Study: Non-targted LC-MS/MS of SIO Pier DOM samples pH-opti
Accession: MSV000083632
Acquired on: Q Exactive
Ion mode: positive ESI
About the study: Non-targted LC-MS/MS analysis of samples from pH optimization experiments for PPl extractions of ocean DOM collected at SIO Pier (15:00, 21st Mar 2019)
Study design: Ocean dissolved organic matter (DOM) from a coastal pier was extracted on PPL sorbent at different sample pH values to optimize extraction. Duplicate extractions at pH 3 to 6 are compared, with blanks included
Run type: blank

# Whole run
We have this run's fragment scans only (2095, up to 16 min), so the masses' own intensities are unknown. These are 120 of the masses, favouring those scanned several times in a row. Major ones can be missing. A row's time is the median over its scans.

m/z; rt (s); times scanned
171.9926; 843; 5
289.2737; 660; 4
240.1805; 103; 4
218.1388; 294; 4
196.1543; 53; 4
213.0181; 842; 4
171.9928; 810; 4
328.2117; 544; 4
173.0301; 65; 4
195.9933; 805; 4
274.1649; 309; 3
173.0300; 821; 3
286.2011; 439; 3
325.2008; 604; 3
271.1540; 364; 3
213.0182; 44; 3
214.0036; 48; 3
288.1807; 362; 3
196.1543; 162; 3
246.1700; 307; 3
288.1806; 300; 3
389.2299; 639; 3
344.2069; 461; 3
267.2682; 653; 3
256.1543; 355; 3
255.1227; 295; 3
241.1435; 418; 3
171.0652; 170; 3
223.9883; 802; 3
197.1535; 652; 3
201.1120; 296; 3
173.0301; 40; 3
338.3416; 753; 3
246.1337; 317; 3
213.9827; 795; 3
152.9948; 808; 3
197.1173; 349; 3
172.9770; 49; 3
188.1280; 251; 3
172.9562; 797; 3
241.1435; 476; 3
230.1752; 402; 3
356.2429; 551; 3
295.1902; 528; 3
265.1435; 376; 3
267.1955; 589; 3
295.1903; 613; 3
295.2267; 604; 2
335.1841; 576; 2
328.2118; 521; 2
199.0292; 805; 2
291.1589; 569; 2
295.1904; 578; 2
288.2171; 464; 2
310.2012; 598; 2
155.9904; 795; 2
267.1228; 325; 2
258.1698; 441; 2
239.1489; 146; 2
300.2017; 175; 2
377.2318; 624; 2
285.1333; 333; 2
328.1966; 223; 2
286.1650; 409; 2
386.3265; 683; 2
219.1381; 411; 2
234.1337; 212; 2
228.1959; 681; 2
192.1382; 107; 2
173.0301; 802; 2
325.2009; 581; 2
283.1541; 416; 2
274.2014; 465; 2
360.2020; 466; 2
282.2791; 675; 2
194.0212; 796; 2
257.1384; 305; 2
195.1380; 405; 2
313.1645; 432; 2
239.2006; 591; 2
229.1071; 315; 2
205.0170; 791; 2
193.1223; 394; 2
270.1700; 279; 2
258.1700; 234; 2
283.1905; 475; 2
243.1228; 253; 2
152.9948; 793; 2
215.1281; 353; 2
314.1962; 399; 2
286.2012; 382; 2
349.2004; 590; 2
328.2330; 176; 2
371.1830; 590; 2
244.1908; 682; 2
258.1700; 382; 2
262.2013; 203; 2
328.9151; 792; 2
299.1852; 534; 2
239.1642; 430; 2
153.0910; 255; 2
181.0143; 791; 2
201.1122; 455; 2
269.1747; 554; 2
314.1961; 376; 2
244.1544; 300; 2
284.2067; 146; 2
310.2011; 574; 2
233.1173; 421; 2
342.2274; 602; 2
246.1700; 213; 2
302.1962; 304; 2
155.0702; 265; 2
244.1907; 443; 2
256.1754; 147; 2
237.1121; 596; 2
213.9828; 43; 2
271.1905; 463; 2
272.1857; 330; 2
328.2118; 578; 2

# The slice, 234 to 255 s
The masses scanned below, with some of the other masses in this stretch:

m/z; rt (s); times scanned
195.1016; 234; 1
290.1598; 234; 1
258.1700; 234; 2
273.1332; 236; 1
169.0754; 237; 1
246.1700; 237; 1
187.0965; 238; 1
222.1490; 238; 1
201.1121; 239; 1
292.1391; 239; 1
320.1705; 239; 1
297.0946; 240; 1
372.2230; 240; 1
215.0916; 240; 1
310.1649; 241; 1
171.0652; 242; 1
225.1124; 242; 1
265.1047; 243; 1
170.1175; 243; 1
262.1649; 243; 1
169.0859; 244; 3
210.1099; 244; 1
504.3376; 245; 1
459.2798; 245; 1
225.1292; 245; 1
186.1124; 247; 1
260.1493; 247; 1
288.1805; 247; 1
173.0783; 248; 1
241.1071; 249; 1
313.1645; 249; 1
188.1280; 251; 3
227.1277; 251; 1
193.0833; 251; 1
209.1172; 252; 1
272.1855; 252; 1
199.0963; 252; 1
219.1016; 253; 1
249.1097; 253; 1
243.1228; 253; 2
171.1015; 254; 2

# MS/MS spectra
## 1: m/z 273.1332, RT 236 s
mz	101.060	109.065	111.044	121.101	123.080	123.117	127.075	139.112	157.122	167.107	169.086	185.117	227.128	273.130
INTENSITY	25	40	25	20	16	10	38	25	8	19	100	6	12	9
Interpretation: Ion C13H21O6+, likely [M+H]+ of C13H20O6; structure open. (p = 0.91).
Peaks: 101.060 C5H9O2+ (loss of C8H12O4); 109.065 C7H9O+ (loss of C6H12O5); 111.044 C6H7O2+ (loss of C7H14O4); 121.101 C9H13+ (loss of C4H8O6); 123.117 C9H15+ (loss of C4H6O6); 127.075 C7H11O2+ (loss of C6H10O4); 139.112 C9H15O+ (loss of C4H6O5); 157.122 C9H17O2+ (loss of C4H4O4); 167.107 C10H15O2+ (loss of C3H6O4); 169.086 C9H13O3+ (loss of C4H8O3); 185.117 C10H17O3+ (loss of C3H4O3); 227.128 C12H19O4+ (loss of CH2O2); 273.130 C13H21O6+ (precursor)

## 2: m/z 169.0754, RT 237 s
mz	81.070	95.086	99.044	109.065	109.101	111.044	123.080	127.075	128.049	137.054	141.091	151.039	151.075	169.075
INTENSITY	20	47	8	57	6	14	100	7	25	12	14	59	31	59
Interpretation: Unassigned.

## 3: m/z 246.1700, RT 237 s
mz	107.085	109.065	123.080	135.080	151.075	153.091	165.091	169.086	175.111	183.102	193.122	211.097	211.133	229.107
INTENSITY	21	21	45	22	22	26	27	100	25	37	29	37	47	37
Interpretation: Ion C12H24NO4+, likely [M+NH4]+ of C12H20O4; structure open. (p = 0.97).
Peaks: 107.085 C8H11+; 109.065 C7H9O+; 135.080 C9H11O+; 151.075 C9H11O2+; 153.091 C9H13O2+; 165.091 C10H13O2+; 169.086 C9H13O3+; 175.111 C12H15O+; 183.102 C10H15O3+; 193.122 C12H17O2+ (loss of 2 H2O + NH3); 211.133 C12H19O3+ (loss of H2O + NH3)

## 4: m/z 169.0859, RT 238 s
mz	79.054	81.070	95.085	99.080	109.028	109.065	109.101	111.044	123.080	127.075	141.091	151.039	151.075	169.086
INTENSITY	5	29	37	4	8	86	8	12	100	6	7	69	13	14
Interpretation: Ion formula C9H13O3+; adduct and structure open. (p = 1.00).
Ranked candidates for C9H12O3 [M+H]+: 3-methyl-2-(3-oxobutyl)-2H-furan-5-one, CC(=O)CCC1OC(=O)C=C1C, p=0.06; Epoxyoxophorone, CC1(C)CC(=O)C2OC2(C)C1=O, p=0.04; 2-(3-oxobutyl)cyclopentane-1,3-dione, CC(=O)CCC1C(=O)CCC1=O, p=0.03; CC(=O)CCC1=C(C)COC1=O (in silico), p=0.03; something else, p=0.84
Peaks: 79.054 C6H7+ (loss of C3H6O3); 81.070 C6H9+ (loss of C3H4O3); 95.085 C7H11+ (loss of C2H2O3); 99.080 C6H11O+ (loss of C3H2O2); 109.028 C6H5O2+ (loss of C3H8O); 109.065 C7H9O+ (loss of C2H4O2); 111.044 C6H7O2+ (loss of C3H6O); 127.075 C7H11O2+ (loss of C2H2O); 141.091 C8H13O2+ (loss of CO); 151.075 C9H11O2+ (loss of H2O); 169.086 C9H13O3+ (precursor)

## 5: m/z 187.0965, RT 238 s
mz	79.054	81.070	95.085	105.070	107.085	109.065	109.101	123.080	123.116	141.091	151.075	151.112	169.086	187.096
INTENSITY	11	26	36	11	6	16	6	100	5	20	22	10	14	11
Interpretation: Ion C9H15O4+, likely [M+H]+ of C9H14O4; structure open. (p = 0.95).
Ranked candidates for C9H14O4 [M+H]+: 3-(7-oxooxepan-2-yl)propanoic acid, O=C(O)CCC1CCCCC(=O)O1, p=0.06; something else, p=0.94
Peaks: 79.054 C6H7+ (loss of C3H8O4); 81.070 C6H9+ (loss of C3H6O4); 95.085 C7H11+ (loss of C2H4O4); 105.070 C8H9+; 107.085 C8H11+ (loss of CH4O4); 109.065 C7H9O+ (loss of C2H6O3); 109.101 C8H13+ (loss of CH2O4); 141.091 C8H13O2+ (loss of CH2O2); 151.075 C9H11O2+ (loss of 2 H2O); 169.086 C9H13O3+ (loss of H2O); 187.096 C9H15O4+ (precursor)

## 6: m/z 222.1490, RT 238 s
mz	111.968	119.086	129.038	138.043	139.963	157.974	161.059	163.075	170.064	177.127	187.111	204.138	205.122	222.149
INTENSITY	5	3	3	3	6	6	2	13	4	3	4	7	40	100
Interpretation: Ion formula C13H20NO2+; adduct and structure open. (p = 0.97).
Peaks: 119.086 C9H11+ (loss of C4H9NO2); 163.075 C10H11O2+ (loss of C3H9N); 177.127 C12H17O+ (loss of CH3NO); 187.111 C13H15O+ (loss of H2O + NH3); 204.138 C13H18NO+ (loss of H2O); 205.122 C13H17O2+ (loss of NH3); 222.149 C13H20NO2+ (precursor)

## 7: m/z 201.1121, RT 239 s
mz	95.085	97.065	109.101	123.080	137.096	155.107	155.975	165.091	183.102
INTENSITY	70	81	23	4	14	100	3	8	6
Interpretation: Ion C10H17O4+, likely [M+H]+ of C10H16O4; structure open. (p = 0.81).
Peaks: 95.085 C7H11+ (loss of C3H6O4); 97.065 C6H9O+ (loss of C4H8O3); 109.101 C8H13+ (loss of C2H4O4); 137.096 C9H13O+ (loss of CH2O2 + H2O); 155.107 C9H15O2+ (loss of CH2O2); 165.091 C10H13O2+ (loss of 2 H2O); 183.102 C10H15O3+ (loss of H2O)

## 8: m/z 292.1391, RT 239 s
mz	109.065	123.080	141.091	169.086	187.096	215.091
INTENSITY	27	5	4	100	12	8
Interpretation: Ion formula C12H22NO7+; adduct and structure open. (p = 1.00).
Peaks: 109.065 C7H9O+ (loss of C5H13NO6); 141.091 C8H13O2+ (loss of C4H9NO5); 169.086 C9H13O3+ (loss of C3H9NO4); 187.096 C9H15O4+ (loss of C3H7NO3); 215.091 C10H15O5+ (loss of C2H7NO2)

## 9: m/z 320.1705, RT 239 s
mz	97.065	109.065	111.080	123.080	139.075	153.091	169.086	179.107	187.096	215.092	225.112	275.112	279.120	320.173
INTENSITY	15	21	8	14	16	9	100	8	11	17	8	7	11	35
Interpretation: Ion formula probably C14H26NO7+. (p = 0.73).
Peaks: 97.065 C6H9O+; 109.065 C7H9O+; 111.080 C7H11O+; 139.075 C8H11O2+ (loss of C6H15NO5); 153.091 C9H13O2+ (loss of C5H13NO5); 169.086 C9H13O3+ (loss of C5H13NO4); 179.107 C11H15O2+; 187.096 C9H15O4+ (loss of C5H11NO3); 215.092 C10H15O5+ (loss of C4H11NO2); 225.112 C12H17O4+; 275.112 C12H19O7+ (loss of C2H7N); 320.173 C14H26NO7+ (precursor)

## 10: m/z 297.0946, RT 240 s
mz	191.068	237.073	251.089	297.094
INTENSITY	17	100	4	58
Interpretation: Ion C12H18NaO7+, likely [M+Na]+ of C12H18O7; structure open. (p = 0.98).
Peaks: 191.068 C9H12NaO3+ (loss of C3H6O4); 237.073 C10H14NaO5+ (loss of C2H4O2); 251.089 C11H16NaO5+ (loss of CH2O2); 297.094 C12H18NaO7+ (precursor)

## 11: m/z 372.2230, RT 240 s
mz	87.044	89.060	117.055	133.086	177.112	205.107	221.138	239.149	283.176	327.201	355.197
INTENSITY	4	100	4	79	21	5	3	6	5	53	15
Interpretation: Ion C15H34NO9+, likely [M+NH4]+ of C15H30O9; structure open. (p = 0.95). Likely class: Carboxylic acids and derivatives.
Ranked candidates for C15H30O9 [M+NH4]+: O=COCCOCCOCCOCCOCCOCCOCCO (in silico), p=0.22; O=C(O)CCOCCOCCOCCOCCOCCOCCO, p=0.05; something else, p=0.73
Peaks: 89.060 C4H9O2+; 133.086 C6H13O3+; 177.112 C8H17O4+ (loss of C7H17NO5); 239.149 C10H23O6+ (loss of C5H11NO3); 283.176 C12H27O7+ (loss of C3H7NO2); 327.201 C14H31O8+ (loss of CH3NO); 355.197 C15H31O9+ (loss of NH3)

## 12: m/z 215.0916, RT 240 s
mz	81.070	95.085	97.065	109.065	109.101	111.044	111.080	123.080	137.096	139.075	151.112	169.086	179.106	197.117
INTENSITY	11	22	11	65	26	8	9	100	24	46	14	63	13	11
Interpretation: Ion formula C10H15O5+; adduct and structure open. (p = 0.99).
Peaks: 81.070 C6H9+ (loss of C4H6O5); 95.085 C7H11+ (loss of C3H4O5); 97.065 C6H9O+ (loss of C4H6O4); 109.065 C7H9O+ (loss of C3H6O4); 109.101 C8H13+ (loss of C2H2O5); 111.044 C6H7O2+ (loss of C4H8O3); 111.080 C7H11O+ (loss of C3H4O4); 137.096 C9H13O+ (loss of CH2O4); 139.075 C8H11O2+ (loss of C2H4O3); 169.086 C9H13O3+ (loss of CH2O2)

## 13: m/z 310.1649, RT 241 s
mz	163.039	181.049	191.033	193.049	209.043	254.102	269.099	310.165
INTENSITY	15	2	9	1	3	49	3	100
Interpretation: Ion formula probably C16H24NO5+. (p = 0.68).
Peaks: 163.039 C9H7O3+ (loss of C7H17NO2); 181.049 C9H9O4+ (loss of C7H15NO); 209.043 C10H9O5+ (loss of C6H15N); 254.102 C12H16NO5+ (loss of C4H8); 310.165 C16H24NO5+ (precursor)

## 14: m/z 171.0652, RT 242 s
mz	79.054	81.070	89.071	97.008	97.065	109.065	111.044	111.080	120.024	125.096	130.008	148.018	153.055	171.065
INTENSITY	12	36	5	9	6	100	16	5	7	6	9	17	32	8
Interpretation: Ion formula C8H11O4+; adduct and structure open. (p = 1.00).
Peaks: 79.054 C6H7+ (loss of C2H4O4); 81.070 C6H9+ (loss of C2H2O4); 97.065 C6H9O+ (loss of C2H2O3); 109.065 C7H9O+ (loss of CH2O3); 111.044 C6H7O2+ (loss of C2H4O2); 153.055 C8H9O3+ (loss of H2O); 171.065 C8H11O4+ (precursor)

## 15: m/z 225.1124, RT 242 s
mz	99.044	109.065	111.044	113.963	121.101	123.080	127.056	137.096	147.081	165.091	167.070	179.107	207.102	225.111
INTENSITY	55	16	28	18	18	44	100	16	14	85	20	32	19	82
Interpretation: Ion formula C12H17O4+; adduct and structure open. (p = 1.00).
Peaks: 99.044 C5H7O2+ (loss of C7H10O2); 109.065 C7H9O+ (loss of C5H8O3); 111.044 C6H7O2+ (loss of C6H10O2); 121.101 C9H13+ (loss of C3H4O4); 137.096 C9H13O+ (loss of C3H4O3); 147.081 C10H11O+ (loss of C2H6O3); 165.091 C10H13O2+ (loss of C2H4O2); 167.070 C9H11O3+ (loss of C3H6O); 179.107 C11H15O2+ (loss of CH2O2); 207.102 C12H15O3+ (loss of H2O); 225.111 C12H17O4+ (precursor)

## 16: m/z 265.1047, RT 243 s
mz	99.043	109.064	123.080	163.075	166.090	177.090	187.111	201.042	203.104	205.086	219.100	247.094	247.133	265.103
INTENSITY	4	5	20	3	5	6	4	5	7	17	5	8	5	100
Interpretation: Ion formula probably C12H18NaO5+. (p = 0.80).
Peaks: 99.043 C5H7O2+ (loss of C7H11NaO3); 109.064 C7H9O+ (loss of C5H9NaO4); 163.075 C10H11O2+; 203.104 C11H16NaO2+ (loss of CH2O3); 205.086 C12H13O3+; 219.100 C11H16NaO3+ (loss of CH2O2); 247.094 C12H16NaO4+ (loss of H2O); 265.103 C12H18NaO5+ (precursor)

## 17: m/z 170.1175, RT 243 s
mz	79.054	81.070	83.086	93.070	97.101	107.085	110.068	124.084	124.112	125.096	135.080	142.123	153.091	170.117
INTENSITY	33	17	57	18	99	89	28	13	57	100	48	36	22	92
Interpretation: Ion formula C9H16NO2+; adduct and structure open. (p = 1.00).
Peaks: 79.054 C6H7+ (loss of C3H9NO2); 81.070 C6H9+ (loss of C3H7NO2); 83.086 C6H11+ (loss of C3H5NO2); 93.070 C7H9+ (loss of C2H7NO2); 97.101 C7H13+ (loss of C2H3NO2); 107.085 C8H11+ (loss of CH5NO2); 124.112 C8H14N+ (loss of CH2O2); 125.096 C8H13O+ (loss of CH3NO); 135.080 C9H11O+ (loss of H2O + NH3); 142.123 C8H16NO+ (loss of CO); 153.091 C9H13O2+ (loss of NH3); 170.117 C9H16NO2+ (precursor)

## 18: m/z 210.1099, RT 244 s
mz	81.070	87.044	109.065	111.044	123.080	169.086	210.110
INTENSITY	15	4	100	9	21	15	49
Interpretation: Ion formula probably C9H17NNaO3+. This ion alone may not settle the call. (p = 0.85).
Peaks: 81.070 C6H9+ (loss of C3H8NNaO3); 87.044 C4H7O2+ (loss of C5H10NNaO); 109.065 C7H9O+; 111.044 C6H7O2+; 169.086 C9H13O3+; 210.110 C9H17NNaO3+ (precursor)

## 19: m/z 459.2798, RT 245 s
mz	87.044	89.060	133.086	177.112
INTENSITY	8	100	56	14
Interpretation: Ion formula C20H43O11+; adduct and structure open. (p = 0.99).
Peaks: 87.044 C4H7O2+; 89.060 C4H9O2+; 133.086 C6H13O3+; 177.112 C8H17O4+

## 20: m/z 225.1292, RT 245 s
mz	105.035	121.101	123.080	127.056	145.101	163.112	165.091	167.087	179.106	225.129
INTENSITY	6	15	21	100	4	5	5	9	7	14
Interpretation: Low-mass fragments fit 163.112 C11H15O+, 121.101 C9H13+.

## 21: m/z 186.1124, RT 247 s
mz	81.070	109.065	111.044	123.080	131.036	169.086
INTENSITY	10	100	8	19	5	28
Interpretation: Ion formula C9H16NO3+; adduct and structure open. (p = 1.00).
Peaks: 81.070 C6H9+ (loss of C3H7NO3); 109.065 C7H9O+ (loss of C2H7NO2); 111.044 C6H7O2+ (loss of C3H9NO); 169.086 C9H13O3+ (loss of NH3)

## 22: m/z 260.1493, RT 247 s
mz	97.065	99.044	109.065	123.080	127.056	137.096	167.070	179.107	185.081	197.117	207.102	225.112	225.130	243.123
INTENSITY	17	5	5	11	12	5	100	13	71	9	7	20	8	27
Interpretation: Ion formula C12H22NO5+; adduct and structure open. (p = 1.00).
Peaks: 97.065 C6H9O+ (loss of C6H13NO4); 99.044 C5H7O2+ (loss of C7H15NO3); 109.065 C7H9O+ (loss of C5H13NO4); 137.096 C9H13O+ (loss of C3H9NO4); 167.070 C9H11O3+; 179.107 C11H15O2+; 185.081 C9H13O4+ (loss of C3H9NO); 197.117 C11H17O3+ (loss of CH5NO2); 207.102 C12H15O3+ (loss of 2 H2O + NH3); 225.112 C12H17O4+ (loss of H2O + NH3); 243.123 C12H19O5+ (loss of NH3)

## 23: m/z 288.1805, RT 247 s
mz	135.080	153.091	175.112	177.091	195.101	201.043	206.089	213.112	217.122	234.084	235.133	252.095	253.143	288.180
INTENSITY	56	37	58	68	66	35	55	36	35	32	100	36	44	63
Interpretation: Ion C14H26NO5+, likely [M+NH4]+ of C14H22O5; structure open. (p = 0.94).
Peaks: 135.080 C9H11O+; 153.091 C9H13O2+ (loss of C5H13NO3); 175.112 C12H15O+; 177.091 C11H13O2+; 195.101 C11H15O3+; 213.112 C11H17O4+ (loss of C3H9NO); 217.122 C14H17O2+; 235.133 C14H19O3+ (loss of 2 H2O + NH3); 253.143 C14H21O4+ (loss of H2O + NH3); 288.180 C14H26NO5+ (precursor)

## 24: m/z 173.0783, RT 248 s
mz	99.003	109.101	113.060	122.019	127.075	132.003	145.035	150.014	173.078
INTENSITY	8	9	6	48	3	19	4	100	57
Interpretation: Ion formula probably C6H14NaO4+. This spectrum alone may not be enough to confirm it. Some main peaks are unassigned, so the spectrum may be mixed.

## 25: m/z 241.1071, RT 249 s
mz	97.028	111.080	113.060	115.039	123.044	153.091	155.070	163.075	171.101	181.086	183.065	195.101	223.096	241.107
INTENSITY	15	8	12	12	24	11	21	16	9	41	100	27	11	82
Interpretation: Ion C12H17O5+, likely [M+H]+ of C12H16O5; structure open. (p = 0.93).
Ranked candidates for C12H16O5 [M+H]+: CC1(C)OC2CC34CC(OC3CC(=O)O4)C2O1, p=0.19; something else, p=0.81
Peaks: 97.028 C5H5O2+ (loss of C7H12O3); 111.080 C7H11O+ (loss of C5H6O4); 113.060 C6H9O2+ (loss of C6H8O3); 115.039 C5H7O3+ (loss of C7H10O2); 123.044 C7H7O2+ (loss of C5H10O3); 153.091 C9H13O2+ (loss of C3H4O3); 155.070 C8H11O3+ (loss of C4H6O2); 163.075 C10H11O2+ (loss of C2H6O3); 171.101 C9H15O3+ (loss of C3H2O2); 181.086 C10H13O3+ (loss of C2H4O2); 183.065 C9H11O4+ (loss of C3H6O); 195.101 C11H15O3+ (loss of CH2O2); 223.096 C12H15O4+ (loss of H2O); 241.107 C12H17O5+ (precursor)

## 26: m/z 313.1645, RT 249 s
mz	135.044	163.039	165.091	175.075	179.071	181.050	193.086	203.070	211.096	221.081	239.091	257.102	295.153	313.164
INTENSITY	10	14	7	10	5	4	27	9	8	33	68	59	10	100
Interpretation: Ion C16H25O6+, likely [M+H]+ of C16H24O6; structure open. (p = 0.91).
Ranked candidates for C16H24O6 [M+H]+: Pestalotheol A, CC1(C)CC(=O)C2=C(O1)C(O)C1(O)CC(C(C)(C)O)OC1C2, p=0.11; CC1(C)CC(=O)C2=C(CC3(O)CC(C(C)(O)CO)OC3C2)O1 (in silico), p=0.03; something else, p=0.86
Peaks: 135.044 C8H7O2+ (loss of C8H18O4); 163.039 C9H7O3+; 165.091 C10H13O2+ (loss of C6H12O4); 179.071 C10H11O3+ (loss of C6H14O3); 181.050 C9H9O4+ (loss of C7H16O2); 193.086 C11H13O3+ (loss of C5H12O3); 211.096 C11H15O4+ (loss of C5H10O2); 239.091 C12H15O5+ (loss of C4H10O); 257.102 C12H17O6+ (loss of C4H8); 295.153 C16H23O5+ (loss of H2O); 313.164 C16H25O6+ (precursor)

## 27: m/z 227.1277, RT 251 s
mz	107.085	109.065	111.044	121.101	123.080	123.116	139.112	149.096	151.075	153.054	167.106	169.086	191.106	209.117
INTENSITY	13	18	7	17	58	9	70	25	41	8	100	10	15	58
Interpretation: Ion C12H19O4+, likely [M+H]+ of C12H18O4; structure open. (p = 0.91).
Peaks: 107.085 C8H11+ (loss of C4H8O4); 109.065 C7H9O+ (loss of C5H10O3); 111.044 C6H7O2+ (loss of C6H12O2); 121.101 C9H13+ (loss of C3H6O4); 123.116 C9H15+ (loss of C3H4O4); 139.112 C9H15O+ (loss of C3H4O3); 149.096 C10H13O+ (loss of C2H6O3); 151.075 C9H11O2+ (loss of C3H8O2); 153.054 C8H9O3+ (loss of C4H10O); 167.106 C10H15O2+ (loss of C2H4O2); 169.086 C9H13O3+ (loss of C3H6O); 191.106 C12H15O2+ (loss of 2 H2O); 209.117 C12H17O3+ (loss of H2O)

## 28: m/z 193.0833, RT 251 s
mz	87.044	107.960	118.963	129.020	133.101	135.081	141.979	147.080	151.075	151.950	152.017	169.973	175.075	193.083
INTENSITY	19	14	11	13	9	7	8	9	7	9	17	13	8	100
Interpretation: Ion formula probably C9H14NaO3+. A better scan would help confirm this.

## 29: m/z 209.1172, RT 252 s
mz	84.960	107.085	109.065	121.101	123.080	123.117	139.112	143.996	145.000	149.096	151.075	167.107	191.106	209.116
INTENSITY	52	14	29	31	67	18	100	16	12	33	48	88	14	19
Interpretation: Ion formula C12H17O3+; adduct and structure open. (p = 1.00).
Peaks: 107.085 C8H11+ (loss of C4H6O3); 109.065 C7H9O+ (loss of C5H8O2); 121.101 C9H13+ (loss of C3H4O3); 123.117 C9H15+ (loss of C3H2O3); 139.112 C9H15O+ (loss of C3H2O2); 149.096 C10H13O+ (loss of C2H4O2); 151.075 C9H11O2+ (loss of C3H6O); 167.107 C10H15O2+ (loss of C2H2O); 191.106 C12H15O2+ (loss of H2O); 209.116 C12H17O3+ (precursor)

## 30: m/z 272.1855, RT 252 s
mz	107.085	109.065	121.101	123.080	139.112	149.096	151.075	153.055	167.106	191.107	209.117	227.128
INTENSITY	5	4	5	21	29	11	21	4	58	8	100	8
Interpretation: Ion C14H26NO4+, likely [M+NH4]+ of C14H22O4; structure open. (p = 0.97).
Peaks: 107.085 C8H11+ (loss of C6H15NO4); 109.065 C7H9O+ (loss of C7H17NO3); 121.101 C9H13+ (loss of C5H13NO4); 139.112 C9H15O+ (loss of C5H11NO3); 149.096 C10H13O+; 167.106 C10H15O2+ (loss of C4H11NO2); 191.107 C12H15O2+; 209.117 C12H17O3+; 227.128 C12H19O4+ (loss of C2H7N)

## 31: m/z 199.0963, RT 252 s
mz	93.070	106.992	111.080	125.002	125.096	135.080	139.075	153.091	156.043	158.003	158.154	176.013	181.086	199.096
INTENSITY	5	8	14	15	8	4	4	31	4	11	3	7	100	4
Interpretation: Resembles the [M+H]+ spectrum of Terrein (CCCC1CC(=O)C(=O)C1=O, m/z 155.0703); the precursor differs by +C2H4O. (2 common, 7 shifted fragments) So [M+H]+ of C10H14O4. Treat the relationship as a lead only.
Peaks: 93.070 C7H9+ (loss of C3H6O4); 125.096 C8H13O+ (loss of C2H2O3); 135.080 C9H11O+ (loss of CH2O2 + H2O); 139.075 C8H11O2+ (loss of C2H4O2); 153.091 C9H13O2+ (loss of CH2O2); 181.086 C10H13O3+ (loss of H2O); 199.096 C10H15O4+ (precursor)

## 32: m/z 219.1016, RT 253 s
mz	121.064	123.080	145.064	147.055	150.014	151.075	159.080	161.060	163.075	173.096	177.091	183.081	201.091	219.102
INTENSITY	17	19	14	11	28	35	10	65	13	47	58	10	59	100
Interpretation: Ion formula C13H15O3+; adduct and structure open. (p = 1.00).
Peaks: 121.064 C8H9O+ (loss of C5H6O2); 145.064 C10H9O+ (loss of C3H6O2); 151.075 C9H11O2+ (loss of C4H4O); 159.080 C11H11O+ (loss of C2H4O2); 161.060 C10H9O2+ (loss of C3H6O); 163.075 C10H11O2+ (loss of C3H4O); 173.096 C12H13O+ (loss of CH2O2); 177.091 C11H13O2+ (loss of C2H2O); 183.081 C13H11O+ (loss of 2 H2O); 201.091 C13H13O2+ (loss of H2O); 219.102 C13H15O3+ (precursor)

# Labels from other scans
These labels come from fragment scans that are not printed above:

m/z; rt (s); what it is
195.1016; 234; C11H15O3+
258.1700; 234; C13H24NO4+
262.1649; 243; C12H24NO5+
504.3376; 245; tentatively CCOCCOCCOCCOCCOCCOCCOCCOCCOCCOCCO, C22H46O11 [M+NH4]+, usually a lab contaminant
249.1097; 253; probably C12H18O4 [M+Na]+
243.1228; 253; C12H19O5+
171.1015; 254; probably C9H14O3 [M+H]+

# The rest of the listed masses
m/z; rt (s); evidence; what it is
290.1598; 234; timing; probably [M+NH4]+ of the molecule that gives 273.1332 (C13H20O6)
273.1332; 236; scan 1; probably C13H20O6 [M+H]+
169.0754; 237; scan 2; unlabelled
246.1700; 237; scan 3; probably C12H20O4 [M+NH4]+
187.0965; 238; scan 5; probably C9H14O4 [M+H]+
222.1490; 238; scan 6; C13H20NO2+
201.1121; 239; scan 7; probably C10H16O4 [M+H]+
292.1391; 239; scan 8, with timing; probably [M+NH4]+ of the molecule that gives 297.0946 (C12H18O7)
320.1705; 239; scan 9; tentatively C14H26NO7+
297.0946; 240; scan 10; probably C12H18O7 [M+Na]+
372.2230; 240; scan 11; probably C15H30O9 [M+NH4]+
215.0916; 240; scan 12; C10H15O5+
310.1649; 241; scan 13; tentatively C16H24NO5+
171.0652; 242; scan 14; C8H11O4+
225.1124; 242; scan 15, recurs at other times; C12H17O4+ (perhaps background, or a peak's tail)
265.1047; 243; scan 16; tentatively C12H18NaO5+
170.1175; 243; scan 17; C9H16NO2+
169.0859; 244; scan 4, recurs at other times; C9H13O3+ (perhaps background, or a peak's tail)
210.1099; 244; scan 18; tentatively C9H17NNaO3+
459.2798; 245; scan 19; C20H43O11+, in a PEG-type series, so probably a contaminant
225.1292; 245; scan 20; unlabelled
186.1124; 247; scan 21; C9H16NO3+
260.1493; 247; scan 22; C12H22NO5+
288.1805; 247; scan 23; probably C14H22O5 [M+NH4]+
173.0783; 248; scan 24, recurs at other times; tentatively C6H14NaO4+ (the spectrum may be mixed) (perhaps background, or a peak's tail)
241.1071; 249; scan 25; probably C12H16O5 [M+H]+
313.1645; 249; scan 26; probably C16H24O6 [M+H]+
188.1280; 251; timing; probably [M+NH4]+ of the molecule that gives 171.1015 (C9H14O3)
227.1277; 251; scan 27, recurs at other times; probably C12H18O4 [M+H]+ (perhaps background, or a peak's tail)
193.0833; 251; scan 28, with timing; probably [M+Na]+ of the molecule that gives 171.1015 (C9H14O3)
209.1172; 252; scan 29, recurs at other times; C12H17O3+ (perhaps background, or a peak's tail)
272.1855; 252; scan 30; probably C14H22O4 [M+NH4]+
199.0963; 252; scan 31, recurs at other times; probably C10H14O4 [M+H]+ (perhaps background, or a peak's tail)
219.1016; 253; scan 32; C13H15O3+

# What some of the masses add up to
- At 236 s, 2 masses probably come from one molecule, C13H20O6: 273.1332 [M+H]+ and 290.1598 [M+NH4]+.
- At 240 s, 2 masses probably come from one molecule, C12H18O7: 297.0946 [M+Na]+ and 292.1391 [M+NH4]+.
- At 254 s, 3 masses probably come from one molecule, C9H14O3: 171.1015 [M+H]+, 193.0833 [M+Na]+ and 188.1280 [M+NH4]+.